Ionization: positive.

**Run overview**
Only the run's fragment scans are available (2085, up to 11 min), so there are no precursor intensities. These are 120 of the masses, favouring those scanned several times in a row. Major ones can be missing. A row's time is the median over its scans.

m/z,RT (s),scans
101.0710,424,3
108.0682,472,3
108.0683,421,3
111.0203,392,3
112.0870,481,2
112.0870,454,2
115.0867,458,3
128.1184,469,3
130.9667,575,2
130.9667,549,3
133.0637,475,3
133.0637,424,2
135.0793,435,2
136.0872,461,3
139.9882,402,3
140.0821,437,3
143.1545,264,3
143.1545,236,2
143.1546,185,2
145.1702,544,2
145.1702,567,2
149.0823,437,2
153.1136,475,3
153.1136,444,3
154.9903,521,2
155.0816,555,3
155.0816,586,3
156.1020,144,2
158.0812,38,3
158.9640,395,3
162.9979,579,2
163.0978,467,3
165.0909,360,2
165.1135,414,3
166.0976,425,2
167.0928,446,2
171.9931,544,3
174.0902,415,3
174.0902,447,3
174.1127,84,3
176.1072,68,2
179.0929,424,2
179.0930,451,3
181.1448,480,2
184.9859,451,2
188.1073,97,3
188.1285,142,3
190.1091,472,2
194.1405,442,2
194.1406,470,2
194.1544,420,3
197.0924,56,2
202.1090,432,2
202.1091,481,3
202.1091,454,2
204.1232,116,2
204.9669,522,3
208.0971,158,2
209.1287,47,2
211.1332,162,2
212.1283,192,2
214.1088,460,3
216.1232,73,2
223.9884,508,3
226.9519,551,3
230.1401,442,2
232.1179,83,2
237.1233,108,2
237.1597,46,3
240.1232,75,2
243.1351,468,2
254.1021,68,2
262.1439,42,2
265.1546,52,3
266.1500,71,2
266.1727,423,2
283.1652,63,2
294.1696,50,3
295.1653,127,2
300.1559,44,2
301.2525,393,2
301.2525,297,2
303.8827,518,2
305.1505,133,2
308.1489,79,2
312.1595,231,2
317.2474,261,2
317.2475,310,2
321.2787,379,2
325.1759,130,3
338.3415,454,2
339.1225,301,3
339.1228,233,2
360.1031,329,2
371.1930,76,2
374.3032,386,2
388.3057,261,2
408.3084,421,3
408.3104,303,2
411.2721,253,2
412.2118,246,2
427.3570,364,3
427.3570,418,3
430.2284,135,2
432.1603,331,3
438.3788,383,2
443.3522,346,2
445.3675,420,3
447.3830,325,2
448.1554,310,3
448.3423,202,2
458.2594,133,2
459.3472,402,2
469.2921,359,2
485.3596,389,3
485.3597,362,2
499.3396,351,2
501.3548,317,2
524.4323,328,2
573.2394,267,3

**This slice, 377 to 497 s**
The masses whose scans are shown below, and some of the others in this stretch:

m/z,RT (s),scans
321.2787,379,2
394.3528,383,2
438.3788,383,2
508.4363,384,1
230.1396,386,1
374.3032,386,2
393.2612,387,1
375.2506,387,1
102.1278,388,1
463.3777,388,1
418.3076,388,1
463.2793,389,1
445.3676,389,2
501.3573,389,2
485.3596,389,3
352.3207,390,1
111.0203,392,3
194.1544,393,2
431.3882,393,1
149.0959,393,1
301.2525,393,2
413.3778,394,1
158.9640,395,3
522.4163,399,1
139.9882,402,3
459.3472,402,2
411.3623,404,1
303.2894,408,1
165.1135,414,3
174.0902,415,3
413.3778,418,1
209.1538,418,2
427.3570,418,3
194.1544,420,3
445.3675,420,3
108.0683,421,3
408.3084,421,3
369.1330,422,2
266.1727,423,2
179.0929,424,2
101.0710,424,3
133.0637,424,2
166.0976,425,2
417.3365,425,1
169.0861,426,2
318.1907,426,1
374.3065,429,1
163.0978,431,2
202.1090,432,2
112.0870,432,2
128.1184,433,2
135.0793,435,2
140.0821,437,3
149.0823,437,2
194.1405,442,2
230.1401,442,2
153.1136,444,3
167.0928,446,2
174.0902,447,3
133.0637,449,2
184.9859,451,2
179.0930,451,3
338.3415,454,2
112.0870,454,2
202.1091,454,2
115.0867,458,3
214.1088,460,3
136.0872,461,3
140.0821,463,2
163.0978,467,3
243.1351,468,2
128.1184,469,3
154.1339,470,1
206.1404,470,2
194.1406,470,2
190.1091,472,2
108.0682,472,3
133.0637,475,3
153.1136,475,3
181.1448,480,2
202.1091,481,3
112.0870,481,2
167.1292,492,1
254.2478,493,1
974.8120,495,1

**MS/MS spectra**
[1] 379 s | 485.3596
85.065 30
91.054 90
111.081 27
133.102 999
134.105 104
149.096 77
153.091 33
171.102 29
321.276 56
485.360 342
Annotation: Likely formula C29H50O4 ([M+Na]+, ion C29H50NaO4+). This ion alone may not settle the call. Confidence 0.74.

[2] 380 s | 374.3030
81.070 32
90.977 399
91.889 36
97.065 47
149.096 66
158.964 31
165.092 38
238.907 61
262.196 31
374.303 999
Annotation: The ion is C22H41NNaO2+. This ion alone may not settle the call.

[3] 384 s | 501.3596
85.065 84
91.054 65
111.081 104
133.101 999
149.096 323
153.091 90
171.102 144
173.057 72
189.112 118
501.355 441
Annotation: Low-mass fragments fit 171.102 C9H15O3+, 153.091 C9H13O2+, 149.096 C10H13O+, 133.101 C10H13+, 111.081 C7H11O+.

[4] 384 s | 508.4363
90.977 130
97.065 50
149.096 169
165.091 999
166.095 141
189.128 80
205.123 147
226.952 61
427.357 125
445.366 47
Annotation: Ion formula probably C31H58NO4+. A better scan would help confirm this. Confidence 0.73.

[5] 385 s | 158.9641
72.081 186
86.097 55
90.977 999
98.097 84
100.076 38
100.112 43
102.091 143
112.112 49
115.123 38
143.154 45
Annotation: Unassigned.

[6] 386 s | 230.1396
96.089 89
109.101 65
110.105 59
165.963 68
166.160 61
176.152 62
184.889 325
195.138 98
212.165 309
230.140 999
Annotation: Ion formula probably C11H20NO4+. This spectrum alone may not be enough to confirm it.

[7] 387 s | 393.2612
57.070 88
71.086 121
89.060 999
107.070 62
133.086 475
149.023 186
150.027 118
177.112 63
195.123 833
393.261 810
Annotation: Likely formula C21H38O5 ([M+Na]+, ion C21H38NaO5+). Confidence 0.73.

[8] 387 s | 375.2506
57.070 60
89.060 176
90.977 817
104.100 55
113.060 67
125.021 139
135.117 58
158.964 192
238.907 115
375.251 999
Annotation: Fragments: 135.117 C10H15+, 125.021 C4H6NaO3+, 113.060 C6H9O2+, 57.070 C4H9+. Ion formula probably C21H36NaO4+.

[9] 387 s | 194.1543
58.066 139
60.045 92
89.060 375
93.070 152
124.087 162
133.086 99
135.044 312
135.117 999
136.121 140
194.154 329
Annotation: Ion formula probably C12H20NO+. This spectrum alone may not be enough to confirm it. Confidence 0.73.

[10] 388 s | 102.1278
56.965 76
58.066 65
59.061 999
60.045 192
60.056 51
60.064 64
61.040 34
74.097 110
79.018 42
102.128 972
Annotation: Mass differences fit C2H4 to 74.097. The ion is C6H16N+. Some main peaks are unassigned, so the spectrum may be mixed.

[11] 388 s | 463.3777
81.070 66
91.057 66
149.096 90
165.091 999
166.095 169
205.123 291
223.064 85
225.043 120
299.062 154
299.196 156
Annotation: Comes out with scan 1, and the two masses fit one molecule, C29H50O4, as [M+Na]+ there and [M+H]+ here. That would make the ion C29H51O4+.

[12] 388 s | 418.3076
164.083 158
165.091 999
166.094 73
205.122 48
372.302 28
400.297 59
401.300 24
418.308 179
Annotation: Formula candidates: C24H40N3O3+, score 0.59. If right, neutral C24H39N3O3, [M+H]+. Under C24H40N3O3+: fragments: 400.297 C24H38N3O2+, 205.122 C13H17O2+, 165.091 C10H13O2+.

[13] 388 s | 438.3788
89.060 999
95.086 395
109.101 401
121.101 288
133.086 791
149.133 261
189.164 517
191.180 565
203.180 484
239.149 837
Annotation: Likely formula C23H48O6 ([M+NH4]+, ion C23H52NO6+). Confidence 0.90. Likely class: Organooxygen compounds. A better scan would help confirm this.
Possible structures for C23H48O6 [M+NH4]+ (probability): 2-[2-[2-[2-(2-tridecoxyethoxy)ethoxy]ethoxy]ethoxy]ethanol, CCCCCCCCCCCCCOCCOCCOCCOCCOCCO, p=0.17; CCCCCCCCCCCC(C)OCCOCCOCCOCCOCCO (in silico), p=0.04; not listed, p=0.79

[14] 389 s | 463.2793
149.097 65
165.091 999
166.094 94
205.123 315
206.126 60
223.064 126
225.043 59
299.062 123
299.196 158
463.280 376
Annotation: Low-mass fragments fit 165.091 C10H13O2+, 149.097 C10H13O+.

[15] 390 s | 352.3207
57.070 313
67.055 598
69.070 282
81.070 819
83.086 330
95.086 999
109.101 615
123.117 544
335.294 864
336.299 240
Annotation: Mass differences fit NH3 to 335.294. Likely formula C22H38O2 ([M+NH4]+, ion C22H42NO2+). Confidence 0.89. Likely class: Fatty Acyls.

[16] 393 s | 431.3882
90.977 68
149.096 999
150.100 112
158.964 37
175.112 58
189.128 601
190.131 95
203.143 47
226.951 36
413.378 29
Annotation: [M+H]+ of C29H50O2; a weak lead is alpha-Tocopherol, Cc1c(C)c2c(c(C)c1O)CCC(C)(CCCC(C)CCCC(C)CCCC(C)C)O2 or something close to it. Confidence 0.58.
Possible structures for C29H50O2 [M+H]+ (probability): alpha-Tocopherol, Cc1c(C)c2c(c(C)c1O)CCC(C)(CCCC(C)CCCC(C)CCCC(C)C)O2, p=0.06; Cc1cc(C)c2c(c1C)OC(C)(CCCC(C)CCCC(C)CCCC(C)C)C(O)C2, p=0.06; Cc1cc(C)c2c(c1C)OC(C)(CCCC(C)CCCC(C)CCCC(C)CO)CC2 (in silico), p=0.06; Cc1c(C)c2c(c(C)c1O)CC(C)(CCCC(C)CCCC(C)CCCC(C)C)OC2, p=0.04; not listed, p=0.78

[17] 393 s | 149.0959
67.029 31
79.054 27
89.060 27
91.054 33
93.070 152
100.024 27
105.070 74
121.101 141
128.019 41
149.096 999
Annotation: The ion is C10H13O+. Confidence 0.91.
Possible structures (probability): Mesitaldehyde, Cc1cc(C)c(C=O)c(C)c1 as [M+H]+, p=0.21; durohydroquinone, Cc1c(C)c(O)c(C)c(C)c1O as [M+H-H2O]+, p=0.04; 2,4,5-trimethylbenzaldehyde, Cc1cc(C)c(C=O)cc1C as [M+H]+, p=0.04; not listed, p=0.71

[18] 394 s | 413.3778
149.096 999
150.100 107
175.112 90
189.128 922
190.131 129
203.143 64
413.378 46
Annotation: Comes out with scan 16, and the two masses fit one molecule, C29H50O2, as [M+H]+ there and [M+H-H2O]+ here. The ion is then C29H49O+.

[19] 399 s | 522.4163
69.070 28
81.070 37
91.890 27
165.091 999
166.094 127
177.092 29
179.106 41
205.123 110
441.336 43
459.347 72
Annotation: Likely formula C31H52O5 ([M+NH4]+, ion C31H56NO5+). Confidence 0.89. Likely class: Prenol lipids.

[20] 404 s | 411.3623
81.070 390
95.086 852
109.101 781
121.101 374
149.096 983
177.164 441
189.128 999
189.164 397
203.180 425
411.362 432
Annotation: The ion is C29H47O+. Confidence 0.99.

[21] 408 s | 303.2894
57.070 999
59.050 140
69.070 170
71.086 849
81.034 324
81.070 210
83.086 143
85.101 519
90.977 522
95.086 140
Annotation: Likely formula C18H38O3 ([M+H]+, ion C18H39O3+). Confidence 0.92.

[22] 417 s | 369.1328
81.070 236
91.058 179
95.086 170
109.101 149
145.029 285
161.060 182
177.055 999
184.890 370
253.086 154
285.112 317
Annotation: Low-mass fragments fit 109.101 C8H13+, 95.086 C7H11+, 81.070 C6H9+.

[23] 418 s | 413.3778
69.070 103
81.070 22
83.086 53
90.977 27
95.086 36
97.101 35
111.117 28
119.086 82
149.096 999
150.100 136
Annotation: The ion is C29H49O+. Confidence 0.99. Likely class: Prenol lipids.

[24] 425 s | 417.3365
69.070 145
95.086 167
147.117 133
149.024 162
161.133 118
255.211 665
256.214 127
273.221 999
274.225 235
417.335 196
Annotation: Level 3: C27H44O3 | [M+H]+ | Tigogenin or isomer | CC1CCC2(OC1)OC1CC3C4CCC5CC(O)CCC5(C)C4CCC3(C)C1C2C. Class: Lipids and lipid-like molecules / Prenol lipids.

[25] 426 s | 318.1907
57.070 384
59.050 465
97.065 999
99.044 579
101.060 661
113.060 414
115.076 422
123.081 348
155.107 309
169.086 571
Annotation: Assigned ions: 101.060 C5H9O2+, 97.065 C6H9O+. Likely formula C15H24O6 ([M+NH4]+, ion C15H28NO6+). Confidence 0.87.

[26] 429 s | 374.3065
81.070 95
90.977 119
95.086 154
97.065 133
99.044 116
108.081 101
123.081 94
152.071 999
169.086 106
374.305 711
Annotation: The ion is C24H40NO2+. Confidence 0.98.

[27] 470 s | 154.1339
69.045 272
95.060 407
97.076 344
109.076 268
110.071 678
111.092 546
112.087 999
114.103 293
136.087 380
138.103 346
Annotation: Likely formula C8H15N3 ([M+H]+, ion C8H16N3+). Confidence 0.84.

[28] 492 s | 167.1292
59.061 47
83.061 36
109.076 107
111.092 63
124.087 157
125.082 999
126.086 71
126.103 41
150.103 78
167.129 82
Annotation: The ion is C8H15N4+. Confidence 1.00.

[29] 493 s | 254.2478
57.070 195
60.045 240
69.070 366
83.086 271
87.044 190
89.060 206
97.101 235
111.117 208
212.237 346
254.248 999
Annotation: The ion is C16H32NO+. Confidence 1.00.
Possible structures (probability): N-(3-hydroxytetradecan-2-yl)acetamide, CCCCCCCCCCCC(O)C(C)NC(C)=O as [M+H-H2O]+, p=0.18; N-[(Z)-tetradec-9-enyl]acetamide, CCCCC=CCCCCCCCCNC(C)=O as [M+H]+, p=0.14; not listed, p=0.68

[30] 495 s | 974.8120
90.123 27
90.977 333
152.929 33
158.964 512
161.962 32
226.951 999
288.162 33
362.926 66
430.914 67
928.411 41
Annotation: Reads as salt cluster ion. Confidence 0.88.

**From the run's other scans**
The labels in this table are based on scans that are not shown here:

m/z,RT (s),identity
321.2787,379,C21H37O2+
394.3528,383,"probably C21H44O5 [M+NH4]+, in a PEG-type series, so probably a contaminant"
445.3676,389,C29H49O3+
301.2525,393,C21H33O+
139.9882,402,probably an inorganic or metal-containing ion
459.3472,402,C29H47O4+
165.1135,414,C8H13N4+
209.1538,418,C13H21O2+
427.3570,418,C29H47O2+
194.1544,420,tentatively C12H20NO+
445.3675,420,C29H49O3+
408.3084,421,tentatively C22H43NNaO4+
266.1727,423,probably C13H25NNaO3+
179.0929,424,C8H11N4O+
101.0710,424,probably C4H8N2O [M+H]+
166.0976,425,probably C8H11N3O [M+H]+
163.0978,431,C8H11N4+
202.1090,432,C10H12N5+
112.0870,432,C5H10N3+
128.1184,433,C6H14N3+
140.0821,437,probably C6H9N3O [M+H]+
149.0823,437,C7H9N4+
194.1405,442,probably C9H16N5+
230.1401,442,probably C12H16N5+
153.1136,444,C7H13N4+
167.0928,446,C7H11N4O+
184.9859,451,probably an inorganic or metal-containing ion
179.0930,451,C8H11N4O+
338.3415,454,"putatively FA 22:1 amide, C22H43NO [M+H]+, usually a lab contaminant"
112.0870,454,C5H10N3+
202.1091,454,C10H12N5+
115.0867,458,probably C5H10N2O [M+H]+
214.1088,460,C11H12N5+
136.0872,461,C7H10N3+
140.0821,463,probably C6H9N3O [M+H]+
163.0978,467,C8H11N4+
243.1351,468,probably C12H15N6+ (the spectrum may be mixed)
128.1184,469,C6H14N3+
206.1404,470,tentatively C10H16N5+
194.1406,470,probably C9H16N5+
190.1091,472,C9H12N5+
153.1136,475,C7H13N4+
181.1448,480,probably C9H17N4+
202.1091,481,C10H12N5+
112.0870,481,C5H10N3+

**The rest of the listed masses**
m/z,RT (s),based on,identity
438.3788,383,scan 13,"probably C23H48O6 [M+NH4]+, in a PEG-type series, so probably a contaminant"
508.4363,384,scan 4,tentatively C31H58NO4+
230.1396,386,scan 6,tentatively C11H20NO4+
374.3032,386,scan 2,probably C22H41NNaO2+
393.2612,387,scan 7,probably C21H38O5 [M+Na]+
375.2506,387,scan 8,tentatively C21H36NaO4+
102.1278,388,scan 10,probably C6H16N+ (the spectrum may be mixed)
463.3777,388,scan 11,probably C29H50O4 [M+H]+
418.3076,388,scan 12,unknown
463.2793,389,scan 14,unknown
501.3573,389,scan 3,unknown
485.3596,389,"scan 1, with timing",probably [M+Na]+ of the molecule that gives 463.3777 (C29H50O4)
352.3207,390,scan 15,probably C22H38O2 [M+NH4]+
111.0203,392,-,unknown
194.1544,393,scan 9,tentatively C12H20NO+
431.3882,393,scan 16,"tentatively alpha-Tocopherol or an isomer, C29H50O2 [M+H]+"
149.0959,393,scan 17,C10H13O+
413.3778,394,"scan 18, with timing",probably [M+H-H2O]+ of the molecule that gives 431.3882 (tentatively alpha-Tocopherol or an isomer)
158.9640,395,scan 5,unknown
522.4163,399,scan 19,probably C31H52O5 [M+NH4]+
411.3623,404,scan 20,C29H47O+
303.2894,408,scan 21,probably C18H38O3 [M+H]+
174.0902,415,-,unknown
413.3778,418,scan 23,C29H49O+
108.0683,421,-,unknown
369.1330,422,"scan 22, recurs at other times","unknown (perhaps background, or a peak's tail)"
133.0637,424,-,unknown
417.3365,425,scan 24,"tentatively Tigogenin or an isomer, C27H44O3 [M+H]+"
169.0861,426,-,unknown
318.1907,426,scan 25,probably C15H24O6 [M+NH4]+
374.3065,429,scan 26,C24H40NO2+
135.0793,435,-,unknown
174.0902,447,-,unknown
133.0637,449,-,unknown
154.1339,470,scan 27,probably C8H15N3 [M+H]+
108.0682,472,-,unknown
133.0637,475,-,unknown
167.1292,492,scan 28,C8H15N4+
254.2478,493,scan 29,C16H32NO+
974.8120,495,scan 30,probably a salt cluster ion

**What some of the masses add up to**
- At 388 s, 2 masses probably come from one molecule, C29H50O4: 463.3777 [M+H]+ and 485.3596 [M+Na]+.
- At 393 s, 2 masses probably come from one molecule, tentatively alpha-Tocopherol or an isomer (C29H50O2): 431.3882 [M+H]+ and 413.3778 [M+H-H2O]+.